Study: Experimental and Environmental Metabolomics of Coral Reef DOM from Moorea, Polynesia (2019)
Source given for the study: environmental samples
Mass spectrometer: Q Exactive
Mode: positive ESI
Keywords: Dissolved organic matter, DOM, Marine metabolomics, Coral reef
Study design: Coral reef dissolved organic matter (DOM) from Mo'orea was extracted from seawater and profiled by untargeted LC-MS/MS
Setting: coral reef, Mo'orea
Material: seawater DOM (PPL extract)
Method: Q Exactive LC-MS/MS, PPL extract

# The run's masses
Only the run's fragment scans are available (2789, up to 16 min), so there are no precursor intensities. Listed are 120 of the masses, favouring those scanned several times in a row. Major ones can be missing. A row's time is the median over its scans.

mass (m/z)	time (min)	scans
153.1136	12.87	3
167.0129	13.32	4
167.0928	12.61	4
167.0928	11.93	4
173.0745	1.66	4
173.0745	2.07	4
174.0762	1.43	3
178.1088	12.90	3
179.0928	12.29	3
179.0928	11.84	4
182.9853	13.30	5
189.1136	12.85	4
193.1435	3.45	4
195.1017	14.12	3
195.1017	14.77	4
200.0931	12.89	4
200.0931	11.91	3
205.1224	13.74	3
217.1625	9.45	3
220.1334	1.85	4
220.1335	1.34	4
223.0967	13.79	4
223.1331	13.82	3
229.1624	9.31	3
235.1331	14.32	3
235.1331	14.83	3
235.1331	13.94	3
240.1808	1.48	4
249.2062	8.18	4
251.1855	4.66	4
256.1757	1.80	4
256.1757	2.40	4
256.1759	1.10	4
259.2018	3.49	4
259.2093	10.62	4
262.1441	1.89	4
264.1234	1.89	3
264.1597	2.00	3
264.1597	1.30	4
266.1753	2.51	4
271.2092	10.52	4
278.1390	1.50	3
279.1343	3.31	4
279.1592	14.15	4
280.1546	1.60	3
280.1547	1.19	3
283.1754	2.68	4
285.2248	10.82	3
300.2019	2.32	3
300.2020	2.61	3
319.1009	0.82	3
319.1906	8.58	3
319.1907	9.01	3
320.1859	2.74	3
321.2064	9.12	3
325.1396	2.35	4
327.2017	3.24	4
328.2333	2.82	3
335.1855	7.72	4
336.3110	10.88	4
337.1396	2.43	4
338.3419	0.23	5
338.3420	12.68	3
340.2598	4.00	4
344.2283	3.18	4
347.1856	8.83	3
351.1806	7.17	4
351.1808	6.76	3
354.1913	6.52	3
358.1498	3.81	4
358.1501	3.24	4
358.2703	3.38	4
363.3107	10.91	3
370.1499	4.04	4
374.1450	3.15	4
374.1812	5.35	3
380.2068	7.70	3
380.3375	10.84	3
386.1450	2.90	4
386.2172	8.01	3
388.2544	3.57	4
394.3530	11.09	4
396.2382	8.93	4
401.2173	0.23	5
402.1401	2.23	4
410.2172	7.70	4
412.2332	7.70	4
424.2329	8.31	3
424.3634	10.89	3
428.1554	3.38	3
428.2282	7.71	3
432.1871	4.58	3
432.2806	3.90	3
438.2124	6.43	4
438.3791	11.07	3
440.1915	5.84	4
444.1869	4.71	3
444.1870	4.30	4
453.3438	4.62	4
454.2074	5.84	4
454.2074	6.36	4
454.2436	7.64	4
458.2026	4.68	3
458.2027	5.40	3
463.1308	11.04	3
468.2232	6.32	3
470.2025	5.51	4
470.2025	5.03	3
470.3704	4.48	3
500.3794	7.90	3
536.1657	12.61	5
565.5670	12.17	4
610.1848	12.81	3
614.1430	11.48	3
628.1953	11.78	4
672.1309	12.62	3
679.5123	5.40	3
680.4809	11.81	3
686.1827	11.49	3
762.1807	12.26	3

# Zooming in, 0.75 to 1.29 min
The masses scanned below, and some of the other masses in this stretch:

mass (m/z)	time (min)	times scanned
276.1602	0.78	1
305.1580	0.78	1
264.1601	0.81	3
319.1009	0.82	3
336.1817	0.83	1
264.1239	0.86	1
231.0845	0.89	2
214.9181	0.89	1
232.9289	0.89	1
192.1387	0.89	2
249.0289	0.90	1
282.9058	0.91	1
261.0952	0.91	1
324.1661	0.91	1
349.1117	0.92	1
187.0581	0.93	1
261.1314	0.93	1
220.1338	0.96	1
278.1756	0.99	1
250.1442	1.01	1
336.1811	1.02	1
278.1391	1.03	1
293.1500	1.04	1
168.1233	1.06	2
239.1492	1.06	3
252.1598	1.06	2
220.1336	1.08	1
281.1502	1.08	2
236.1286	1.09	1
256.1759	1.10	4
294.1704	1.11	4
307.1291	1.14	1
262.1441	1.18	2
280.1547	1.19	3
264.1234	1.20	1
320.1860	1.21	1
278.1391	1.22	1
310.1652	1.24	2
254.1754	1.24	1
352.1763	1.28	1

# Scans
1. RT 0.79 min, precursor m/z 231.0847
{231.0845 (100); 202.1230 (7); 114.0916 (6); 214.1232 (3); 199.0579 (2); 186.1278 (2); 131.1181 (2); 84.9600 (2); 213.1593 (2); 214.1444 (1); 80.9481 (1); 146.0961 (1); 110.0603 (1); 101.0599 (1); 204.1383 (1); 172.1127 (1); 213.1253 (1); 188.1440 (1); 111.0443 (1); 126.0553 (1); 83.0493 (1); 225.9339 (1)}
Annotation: Tentative composition C8H16NaO6+. This scan alone may not settle the call.

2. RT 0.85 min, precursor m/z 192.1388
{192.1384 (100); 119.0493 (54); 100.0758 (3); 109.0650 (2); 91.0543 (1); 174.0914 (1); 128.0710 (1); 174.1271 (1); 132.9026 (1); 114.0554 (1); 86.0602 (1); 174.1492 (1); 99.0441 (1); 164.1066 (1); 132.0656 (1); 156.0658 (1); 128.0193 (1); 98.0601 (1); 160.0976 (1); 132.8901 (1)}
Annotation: Composition C12H18NO+; not identified further. Likely class: Benzene and substituted derivatives.
Annotated peaks: m/z 192.1384 C12H18NO+ precursor; m/z 119.0493 C8H7O+ (C4H11N lost); m/z 100.0758 C5H10NO+ (C7H8 lost)

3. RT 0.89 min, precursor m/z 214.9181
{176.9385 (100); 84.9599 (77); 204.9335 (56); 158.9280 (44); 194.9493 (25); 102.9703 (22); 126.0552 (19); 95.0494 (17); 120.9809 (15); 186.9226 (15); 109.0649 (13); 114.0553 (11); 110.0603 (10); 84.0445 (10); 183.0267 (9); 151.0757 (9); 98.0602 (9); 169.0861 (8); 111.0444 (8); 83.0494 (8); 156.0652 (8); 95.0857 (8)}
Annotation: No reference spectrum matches. No formula scored well. Mass differences fit CO to 186.9226.

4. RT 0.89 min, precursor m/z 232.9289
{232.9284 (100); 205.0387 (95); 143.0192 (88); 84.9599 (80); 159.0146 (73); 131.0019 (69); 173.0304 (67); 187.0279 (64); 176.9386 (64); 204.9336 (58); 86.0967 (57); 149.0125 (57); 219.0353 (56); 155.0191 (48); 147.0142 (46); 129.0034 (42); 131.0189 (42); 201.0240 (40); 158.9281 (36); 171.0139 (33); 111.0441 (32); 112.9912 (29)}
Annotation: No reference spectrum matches. No formula scored well. Mass differences fit CO to 204.9336, C2H2O3 to 158.9281.

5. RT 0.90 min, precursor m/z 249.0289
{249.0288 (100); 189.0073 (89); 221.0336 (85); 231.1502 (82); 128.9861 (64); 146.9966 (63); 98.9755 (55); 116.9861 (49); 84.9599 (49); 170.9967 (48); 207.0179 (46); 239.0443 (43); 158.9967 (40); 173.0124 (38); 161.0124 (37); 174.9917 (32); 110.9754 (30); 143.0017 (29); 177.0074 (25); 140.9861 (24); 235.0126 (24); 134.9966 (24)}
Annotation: Probably not a sample metabolite as such: calcium adduct ion, CaC7H13O7+.

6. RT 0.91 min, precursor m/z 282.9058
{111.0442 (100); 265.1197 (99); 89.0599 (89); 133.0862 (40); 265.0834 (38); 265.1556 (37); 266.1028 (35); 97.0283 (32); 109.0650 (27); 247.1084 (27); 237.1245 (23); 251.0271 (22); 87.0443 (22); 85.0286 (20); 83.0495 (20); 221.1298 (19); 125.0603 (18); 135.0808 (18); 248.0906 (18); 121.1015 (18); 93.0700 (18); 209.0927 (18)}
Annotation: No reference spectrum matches. No formula scored well.

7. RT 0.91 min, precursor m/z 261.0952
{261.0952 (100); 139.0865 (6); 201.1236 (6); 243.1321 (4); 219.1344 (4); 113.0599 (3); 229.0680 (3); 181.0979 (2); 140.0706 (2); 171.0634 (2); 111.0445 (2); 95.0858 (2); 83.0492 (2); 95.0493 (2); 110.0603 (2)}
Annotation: Tentative composition C9H18NaO7+.

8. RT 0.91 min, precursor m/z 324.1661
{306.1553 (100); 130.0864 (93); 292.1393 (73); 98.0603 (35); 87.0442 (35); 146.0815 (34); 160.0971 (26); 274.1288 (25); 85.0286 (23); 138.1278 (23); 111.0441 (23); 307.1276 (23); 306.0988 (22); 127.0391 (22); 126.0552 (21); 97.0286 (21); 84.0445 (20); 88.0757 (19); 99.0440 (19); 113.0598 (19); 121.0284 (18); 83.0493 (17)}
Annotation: Composition C13H26NO8+; not identified further.
Annotated peaks: m/z 306.1553 C13H24NO7+ (H2O lost); m/z 292.1393 C12H22NO7+ (CH4O lost); m/z 274.1288 C12H20NO6+; m/z 160.0971 C7H14NO3+; m/z 146.0815 C6H12NO3+; m/z 138.1278 C9H16N+; m/z 130.0864 C6H12NO2+; m/z 127.0391 C6H7O3+; m/z 126.0552 C6H8NO2+; m/z 121.0284 C7H5O2+; m/z 113.0598 C6H9O2+; m/z 111.0441 C6H7O2+; m/z 99.0440 C5H7O2+; m/z 98.0603 C5H8NO+; m/z 97.0286 C5H5O2+; m/z 88.0757 C4H10NO+; m/z 87.0442 C4H7O2+; m/z 85.0286 C4H5O2+; m/z 84.0445 C4H6NO+; m/z 83.0493 C5H7O+

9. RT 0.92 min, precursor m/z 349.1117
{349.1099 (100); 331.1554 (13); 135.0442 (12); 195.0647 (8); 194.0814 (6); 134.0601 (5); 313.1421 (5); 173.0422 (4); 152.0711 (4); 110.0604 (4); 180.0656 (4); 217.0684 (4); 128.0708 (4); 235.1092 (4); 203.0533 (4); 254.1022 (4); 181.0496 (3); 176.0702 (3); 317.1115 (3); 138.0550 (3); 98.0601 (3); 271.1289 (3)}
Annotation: Tentative composition C12H22NaO10+. This scan alone may not settle the call.

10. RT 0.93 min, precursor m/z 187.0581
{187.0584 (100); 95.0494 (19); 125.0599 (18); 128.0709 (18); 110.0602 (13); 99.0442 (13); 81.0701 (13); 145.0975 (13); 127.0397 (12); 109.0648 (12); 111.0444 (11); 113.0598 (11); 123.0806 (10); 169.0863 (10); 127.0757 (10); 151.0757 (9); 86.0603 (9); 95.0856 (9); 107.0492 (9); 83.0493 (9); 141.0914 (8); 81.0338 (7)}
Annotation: Composition C6H12NaO5+; not identified further. This scan alone may not settle the call.

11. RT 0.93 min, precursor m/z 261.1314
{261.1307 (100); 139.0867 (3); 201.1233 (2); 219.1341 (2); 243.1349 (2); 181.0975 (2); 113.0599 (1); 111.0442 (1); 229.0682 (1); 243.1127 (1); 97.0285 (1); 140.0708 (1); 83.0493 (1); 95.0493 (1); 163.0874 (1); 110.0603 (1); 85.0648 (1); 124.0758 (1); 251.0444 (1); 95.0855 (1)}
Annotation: Composition C10H22NaO6+; not identified further. This ion alone may not settle the call.

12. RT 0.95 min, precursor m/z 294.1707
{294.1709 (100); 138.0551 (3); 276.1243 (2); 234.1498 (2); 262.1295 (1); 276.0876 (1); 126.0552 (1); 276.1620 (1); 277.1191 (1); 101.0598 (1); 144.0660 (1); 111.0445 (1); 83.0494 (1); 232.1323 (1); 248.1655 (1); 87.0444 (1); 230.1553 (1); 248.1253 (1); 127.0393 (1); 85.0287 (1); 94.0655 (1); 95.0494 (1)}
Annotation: Tentative composition C16H24NO4+.
Annotated peaks: m/z 294.1709 C16H24NO4+ precursor; m/z 248.1655 C15H22NO2+ (CH2O2 lost); m/z 234.1498 C14H20NO2+ (C2H4O2 lost); m/z 144.0660 C6H10NO3+; m/z 138.0551 C7H8NO2+; m/z 127.0393 C6H7O3+; m/z 126.0552 C6H8NO2+; m/z 111.0445 C6H7O2+; m/z 101.0598 C5H9O2+; m/z 95.0494 C6H7O+; m/z 94.0655 C6H8N+; m/z 87.0444 C4H7O2+; m/z 85.0287 C4H5O2+; m/z 83.0494 C5H7O+

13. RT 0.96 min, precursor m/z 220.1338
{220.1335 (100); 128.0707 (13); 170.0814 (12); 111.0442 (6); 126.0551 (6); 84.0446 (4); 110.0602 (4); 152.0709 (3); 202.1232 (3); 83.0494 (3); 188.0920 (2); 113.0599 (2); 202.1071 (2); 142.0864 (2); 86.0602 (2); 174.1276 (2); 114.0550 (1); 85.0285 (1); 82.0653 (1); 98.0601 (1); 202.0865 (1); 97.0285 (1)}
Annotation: C13H18NO2+; most likely C13H17NO2 as [M+H]+. No structure assigned.
Annotated peaks: m/z 220.1335 C13H18NO2+ precursor; m/z 202.1232 C13H16NO+ (H2O lost); m/z 174.1276 C12H16N+ (CH2O2 lost); m/z 152.0709 C8H10NO2+ (C5H8 lost); m/z 142.0864 C7H12NO2+ (C6H6 lost); m/z 128.0707 C6H10NO2+ (C7H8 lost); m/z 126.0551 C6H8NO2+ (C7H10 lost); m/z 114.0550 C5H8NO2+; m/z 113.0599 C6H9O2+; m/z 111.0442 C6H7O2+; m/z 110.0602 C6H8NO+; m/z 98.0601 C5H8NO+; m/z 97.0285 C5H5O2+; m/z 86.0602 C4H8NO+; m/z 85.0285 C4H5O2+; m/z 84.0446 C4H6NO+; m/z 83.0494 C5H7O+; m/z 82.0653 C5H8N+

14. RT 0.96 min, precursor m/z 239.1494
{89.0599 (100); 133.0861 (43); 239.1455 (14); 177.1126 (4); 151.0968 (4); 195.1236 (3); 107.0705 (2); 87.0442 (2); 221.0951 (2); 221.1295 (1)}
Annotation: Likely pentaethylene glycol, OCCOCCOCCOCCOCCO (C10H22O6, [M+H]+). Likely class: Organooxygen compounds.
Chance of each structure for C10H22O6 [M+H]+: pentaethylene glycol, OCCOCCOCCOCCOCCO (85%); none of these (15%)
Annotated peaks: m/z 177.1126 C8H17O4+ (piece *CCOCCOCCOCCO); m/z 133.0861 C6H13O3+ (piece *CCOCCOCCO); m/z 89.0599 C4H9O2+ (piece *CCOCCO)

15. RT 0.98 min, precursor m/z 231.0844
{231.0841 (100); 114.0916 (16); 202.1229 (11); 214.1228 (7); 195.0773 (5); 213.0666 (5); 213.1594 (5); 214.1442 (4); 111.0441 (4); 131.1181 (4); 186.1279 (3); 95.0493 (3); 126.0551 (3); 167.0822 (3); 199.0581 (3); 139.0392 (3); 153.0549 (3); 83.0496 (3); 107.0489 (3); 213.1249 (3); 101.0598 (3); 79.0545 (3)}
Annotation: Tentative composition C8H16NaO6+. This scan alone may not settle the call.

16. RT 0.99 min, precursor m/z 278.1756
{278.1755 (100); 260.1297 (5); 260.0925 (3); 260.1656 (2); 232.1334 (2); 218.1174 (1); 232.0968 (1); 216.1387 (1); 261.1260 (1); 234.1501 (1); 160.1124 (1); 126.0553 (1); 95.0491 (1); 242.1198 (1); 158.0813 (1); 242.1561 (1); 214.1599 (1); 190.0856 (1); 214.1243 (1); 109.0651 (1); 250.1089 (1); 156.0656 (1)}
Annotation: Tentative composition C16H24NO3+. This scan alone may not settle the call.
Annotated peaks: m/z 278.1755 C16H24NO3+ precursor; m/z 260.1656 C16H22NO2+ (H2O lost); m/z 234.1501 C14H20NO2+ (C2H4O lost); m/z 232.1334 C14H18NO2+ (C2H6O lost); m/z 218.1174 C13H16NO2+ (C3H8O lost); m/z 216.1387 C14H18NO+ (C2H6O2 lost); m/z 214.1599 C15H20N+ (CH2O2 + H2O lost); m/z 190.0856 C11H12NO2+ (C5H12O lost); m/z 160.1124 C11H14N+; m/z 158.0813 C7H12NO3+; m/z 156.0656 C7H10NO3+; m/z 126.0553 C6H8NO2+; m/z 109.0651 C7H9O+; m/z 95.0491 C6H7O+

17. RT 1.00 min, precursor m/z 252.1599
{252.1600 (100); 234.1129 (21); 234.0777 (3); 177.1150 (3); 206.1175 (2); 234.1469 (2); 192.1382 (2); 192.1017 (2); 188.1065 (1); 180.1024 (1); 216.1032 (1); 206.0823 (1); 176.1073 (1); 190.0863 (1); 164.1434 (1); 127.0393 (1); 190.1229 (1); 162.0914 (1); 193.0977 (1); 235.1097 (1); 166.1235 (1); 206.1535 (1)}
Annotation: Tentative composition C14H22NO3+.

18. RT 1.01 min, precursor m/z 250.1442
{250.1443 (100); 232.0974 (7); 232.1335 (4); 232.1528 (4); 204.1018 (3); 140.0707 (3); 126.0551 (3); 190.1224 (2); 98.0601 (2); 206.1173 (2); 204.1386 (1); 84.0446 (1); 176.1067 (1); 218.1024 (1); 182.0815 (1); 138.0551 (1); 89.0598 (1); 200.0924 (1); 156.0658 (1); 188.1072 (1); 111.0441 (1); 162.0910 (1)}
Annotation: Composition C14H20NO3+; not identified further.
Annotated peaks: m/z 250.1443 C14H20NO3+ precursor; m/z 232.1335 C14H18NO2+ (H2O lost); m/z 206.1173 C12H16NO2+ (C2H4O lost); m/z 204.1386 C13H18NO+ (CH2O2 lost); m/z 204.1018 C12H14NO2+ (C2H6O lost); m/z 190.1224 C12H16NO+ (C2H4O2 lost); m/z 188.1072 C12H14NO+ (C2H6O2 lost); m/z 182.0815 C9H12NO3+ (C5H8 lost); m/z 176.1067 C11H14NO+ (C3H6O2 lost); m/z 162.0910 C10H12NO+ (C4H8O2 lost); m/z 156.0658 C7H10NO3+ (C7H10 lost); m/z 140.0707 C7H10NO2+; m/z 138.0551 C7H8NO2+; m/z 126.0551 C6H8NO2+; m/z 111.0441 C6H7O2+; m/z 98.0601 C5H8NO+; m/z 84.0446 C4H6NO+

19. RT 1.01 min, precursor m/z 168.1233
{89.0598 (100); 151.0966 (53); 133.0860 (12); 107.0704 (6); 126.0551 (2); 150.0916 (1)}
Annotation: Likely Triethylene glycol, OCCOCCOCCO (C6H14O4, [M+NH4]+). Likely class: Organooxygen compounds.
Chance of each structure for C6H14O4 [M+NH4]+: Triethylene glycol, OCCOCCOCCO (81%); none of these (19%)
Annotated peaks: m/z 151.0966 C6H15O4+ (NH3 lost); m/z 133.0860 C6H13O3+ (H2O + NH3 lost); m/z 107.0704 C4H11O3+ (piece *OCCOCCO); m/z 89.0598 C4H9O2+ (piece *CCOCCO)

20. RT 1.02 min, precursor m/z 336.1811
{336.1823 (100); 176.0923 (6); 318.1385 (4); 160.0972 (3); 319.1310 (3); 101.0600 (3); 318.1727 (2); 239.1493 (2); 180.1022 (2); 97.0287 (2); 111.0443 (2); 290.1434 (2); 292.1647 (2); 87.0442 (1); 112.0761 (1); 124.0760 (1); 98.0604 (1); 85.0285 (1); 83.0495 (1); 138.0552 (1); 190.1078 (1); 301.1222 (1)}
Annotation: Tentative composition C18H26NO5+. This scan alone may not settle the call.
Annotated peaks: m/z 336.1823 C18H26NO5+ precursor; m/z 190.1078 C8H16NO4+; m/z 180.1022 C10H14NO2+; m/z 176.0923 C7H14NO4+; m/z 160.0972 C7H14NO3+; m/z 138.0552 C7H8NO2+; m/z 124.0760 C7H10NO+; m/z 112.0761 C6H10NO+; m/z 111.0443 C6H7O2+; m/z 101.0600 C5H9O2+; m/z 98.0604 C5H8NO+; m/z 97.0287 C5H5O2+; m/z 87.0442 C4H7O2+; m/z 85.0285 C4H5O2+; m/z 83.0495 C5H7O+

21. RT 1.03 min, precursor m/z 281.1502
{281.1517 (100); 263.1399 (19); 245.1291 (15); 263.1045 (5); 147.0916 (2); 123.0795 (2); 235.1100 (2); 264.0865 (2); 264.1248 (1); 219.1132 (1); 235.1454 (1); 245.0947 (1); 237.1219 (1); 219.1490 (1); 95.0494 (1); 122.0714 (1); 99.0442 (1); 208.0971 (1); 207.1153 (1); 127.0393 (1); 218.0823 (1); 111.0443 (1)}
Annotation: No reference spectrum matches. Tentative formulas, best first: C14H21N2O4+, score 0.89. The first would be C14H20N2O4 as [M+H]+. Assuming C14H21N2O4+: assigned product ions: 263.1399 C14H19N2O3+, 245.1291 C14H17N2O2+, 219.1490 C13H19N2O+, 219.1132 C12H15N2O2+, 218.0823 C12H12NO3+, 208.0971 C11H14NO3+, 147.0916 C9H11N2+, 127.0393 C6H7O3+, 111.0443 C6H7O2+, 99.0442 C5H7O2+, 95.0494 C6H7O+. Mass differences fit H2O to 263.1399, 2 H2O to 245.1291.

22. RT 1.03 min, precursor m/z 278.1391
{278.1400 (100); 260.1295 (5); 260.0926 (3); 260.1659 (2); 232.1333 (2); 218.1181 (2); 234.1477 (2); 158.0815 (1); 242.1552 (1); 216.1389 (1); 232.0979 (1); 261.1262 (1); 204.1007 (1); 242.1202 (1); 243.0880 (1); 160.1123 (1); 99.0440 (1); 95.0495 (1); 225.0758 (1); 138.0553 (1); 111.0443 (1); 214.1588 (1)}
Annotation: Composition C15H20NO4+; not identified further.
Annotated peaks: m/z 278.1400 C15H20NO4+ precursor; m/z 232.1333 C14H18NO2+ (CH2O2 lost); m/z 232.0979 C13H14NO3+ (C2H6O lost); m/z 218.1181 C13H16NO2+ (C2H4O2 lost); m/z 216.1389 C14H18NO+ (CH2O3 lost); m/z 160.1123 C11H14N+; m/z 158.0815 C7H12NO3+; m/z 138.0553 C7H8NO2+; m/z 111.0443 C6H7O2+; m/z 99.0440 C5H7O2+; m/z 95.0495 C6H7O+

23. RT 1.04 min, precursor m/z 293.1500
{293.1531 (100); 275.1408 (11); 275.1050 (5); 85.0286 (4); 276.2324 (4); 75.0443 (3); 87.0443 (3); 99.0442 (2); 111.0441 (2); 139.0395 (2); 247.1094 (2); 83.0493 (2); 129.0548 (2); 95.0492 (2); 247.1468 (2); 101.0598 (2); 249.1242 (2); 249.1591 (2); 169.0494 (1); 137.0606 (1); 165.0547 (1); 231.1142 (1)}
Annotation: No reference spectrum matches. No formula scored well. Mass differences fit H2O to 275.1408, C2H6O to 247.1094. Fragments with one fitting formula: 139.0395 C7H7O3+, 129.0548 C6H9O3+, 111.0441 C6H7O2+, 101.0598 C5H9O2+, 99.0442 C5H7O2+, 95.0492 C6H7O+, 87.0443 C4H7O2+, 85.0286 C4H5O2+, 83.0493 C5H7O+, 75.0443 C3H7O2+.

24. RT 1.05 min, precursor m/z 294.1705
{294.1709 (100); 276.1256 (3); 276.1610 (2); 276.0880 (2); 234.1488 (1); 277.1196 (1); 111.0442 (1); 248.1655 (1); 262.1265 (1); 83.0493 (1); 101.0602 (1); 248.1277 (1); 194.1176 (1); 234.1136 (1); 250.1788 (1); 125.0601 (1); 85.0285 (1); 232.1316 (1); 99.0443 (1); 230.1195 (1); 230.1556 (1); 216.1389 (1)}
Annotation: Composition C16H24NO4+; not identified further.
Annotated peaks: m/z 294.1709 C16H24NO4+ precursor; m/z 248.1655 C15H22NO2+ (CH2O2 lost); m/z 248.1277 C14H18NO3+ (C2H6O lost); m/z 234.1488 C14H20NO2+ (C2H4O2 lost); m/z 234.1136 C13H16NO3+ (C3H8O lost); m/z 216.1389 C14H18NO+ (C2H6O3 lost); m/z 194.1176 C11H16NO2+; m/z 125.0601 C7H9O2+; m/z 111.0442 C6H7O2+; m/z 101.0602 C5H9O2+; m/z 99.0443 C5H7O2+; m/z 85.0285 C4H5O2+; m/z 83.0493 C5H7O+

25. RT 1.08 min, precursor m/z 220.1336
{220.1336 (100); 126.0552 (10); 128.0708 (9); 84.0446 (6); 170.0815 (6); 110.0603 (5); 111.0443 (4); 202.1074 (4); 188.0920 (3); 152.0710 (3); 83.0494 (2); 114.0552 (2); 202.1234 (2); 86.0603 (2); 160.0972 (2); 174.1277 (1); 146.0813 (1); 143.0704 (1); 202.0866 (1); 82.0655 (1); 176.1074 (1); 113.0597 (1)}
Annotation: C13H18NO2+; most likely C13H17NO2 as [M+H]+. No structure assigned.
Annotated peaks: m/z 220.1336 C13H18NO2+ precursor; m/z 202.1234 C13H16NO+ (H2O lost); m/z 176.1074 C11H14NO+ (C2H4O lost); m/z 174.1277 C12H16N+ (CH2O2 lost); m/z 152.0710 C8H10NO2+ (C5H8 lost); m/z 128.0708 C6H10NO2+ (C7H8 lost); m/z 126.0552 C6H8NO2+ (C7H10 lost); m/z 114.0552 C5H8NO2+; m/z 113.0597 C6H9O2+; m/z 111.0443 C6H7O2+; m/z 110.0603 C6H8NO+; m/z 86.0603 C4H8NO+; m/z 84.0446 C4H6NO+; m/z 83.0494 C5H7O+; m/z 82.0655 C5H8N+

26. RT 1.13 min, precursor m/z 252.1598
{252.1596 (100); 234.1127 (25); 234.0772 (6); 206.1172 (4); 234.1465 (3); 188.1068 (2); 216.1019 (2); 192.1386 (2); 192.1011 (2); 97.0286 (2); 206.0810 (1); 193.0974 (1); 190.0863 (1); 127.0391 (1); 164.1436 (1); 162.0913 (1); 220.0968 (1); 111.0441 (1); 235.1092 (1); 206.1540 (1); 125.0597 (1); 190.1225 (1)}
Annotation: Tentative composition C14H22NO3+.

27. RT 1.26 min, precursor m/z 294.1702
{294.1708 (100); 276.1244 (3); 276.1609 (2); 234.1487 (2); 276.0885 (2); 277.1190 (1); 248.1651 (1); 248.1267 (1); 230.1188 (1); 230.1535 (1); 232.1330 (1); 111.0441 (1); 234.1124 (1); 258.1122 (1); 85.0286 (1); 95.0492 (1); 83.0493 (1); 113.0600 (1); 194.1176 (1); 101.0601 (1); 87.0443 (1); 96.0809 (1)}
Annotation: Tentative composition C16H24NO4+. This scan alone may not settle the call.
Annotated peaks: m/z 294.1708 C16H24NO4+ precursor; m/z 248.1651 C15H22NO2+ (CH2O2 lost); m/z 234.1487 C14H20NO2+ (C2H4O2 lost); m/z 234.1124 C13H16NO3+ (C3H8O lost); m/z 232.1330 C14H18NO2+ (C2H6O2 lost); m/z 230.1535 C15H20NO+ (CH2O2 + H2O lost); m/z 230.1188 C14H16NO2+; m/z 194.1176 C11H16NO2+; m/z 113.0600 C6H9O2+; m/z 111.0441 C6H7O2+; m/z 101.0601 C5H9O2+; m/z 96.0809 C6H10N+; m/z 95.0492 C6H7O+; m/z 87.0443 C4H7O2+; m/z 85.0286 C4H5O2+; m/z 83.0493 C5H7O+

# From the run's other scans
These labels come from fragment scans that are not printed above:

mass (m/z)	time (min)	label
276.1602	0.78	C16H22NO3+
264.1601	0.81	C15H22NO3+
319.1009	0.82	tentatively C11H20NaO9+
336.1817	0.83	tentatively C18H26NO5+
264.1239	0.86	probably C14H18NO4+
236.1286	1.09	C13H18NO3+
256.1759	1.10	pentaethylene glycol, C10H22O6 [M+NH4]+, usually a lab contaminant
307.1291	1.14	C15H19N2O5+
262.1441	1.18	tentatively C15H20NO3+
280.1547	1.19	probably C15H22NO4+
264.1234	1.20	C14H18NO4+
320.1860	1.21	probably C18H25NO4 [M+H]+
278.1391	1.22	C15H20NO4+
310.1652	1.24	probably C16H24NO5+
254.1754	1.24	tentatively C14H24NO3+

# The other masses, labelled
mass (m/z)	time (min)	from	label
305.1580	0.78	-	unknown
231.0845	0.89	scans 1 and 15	tentatively C8H16NaO6+
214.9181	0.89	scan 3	unknown
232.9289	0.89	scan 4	unknown
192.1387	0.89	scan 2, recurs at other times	C12H18NO+ (perhaps background, or a peak's tail)
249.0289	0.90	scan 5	probably a calcium adduct ion
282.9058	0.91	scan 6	unknown
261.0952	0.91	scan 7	tentatively C9H18NaO7+
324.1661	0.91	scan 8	C13H26NO8+
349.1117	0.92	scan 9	tentatively C12H22NaO10+
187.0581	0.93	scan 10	probably C6H12NaO5+
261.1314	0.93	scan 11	probably C10H22NaO6+
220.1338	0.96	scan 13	probably C13H17NO2 [M+H]+
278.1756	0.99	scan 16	tentatively C16H24NO3+
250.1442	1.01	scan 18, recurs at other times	C14H20NO3+ (perhaps background, or a peak's tail)
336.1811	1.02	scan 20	tentatively C18H26NO5+
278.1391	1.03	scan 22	C15H20NO4+
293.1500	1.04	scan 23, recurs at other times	unknown (perhaps background, or a peak's tail)
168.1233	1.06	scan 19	likely Triethylene glycol, C6H14O4 [M+NH4]+, usually a lab contaminant
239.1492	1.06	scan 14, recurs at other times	likely pentaethylene glycol, C10H22O6 [M+H]+, usually a lab contaminant (perhaps background, or a peak's tail)
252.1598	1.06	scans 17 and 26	tentatively C14H22NO3+
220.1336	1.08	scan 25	probably C13H17NO2 [M+H]+
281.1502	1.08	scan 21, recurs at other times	unknown (perhaps background, or a peak's tail)
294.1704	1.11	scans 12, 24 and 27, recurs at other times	tentatively C16H24NO4+ (perhaps background, or a peak's tail)
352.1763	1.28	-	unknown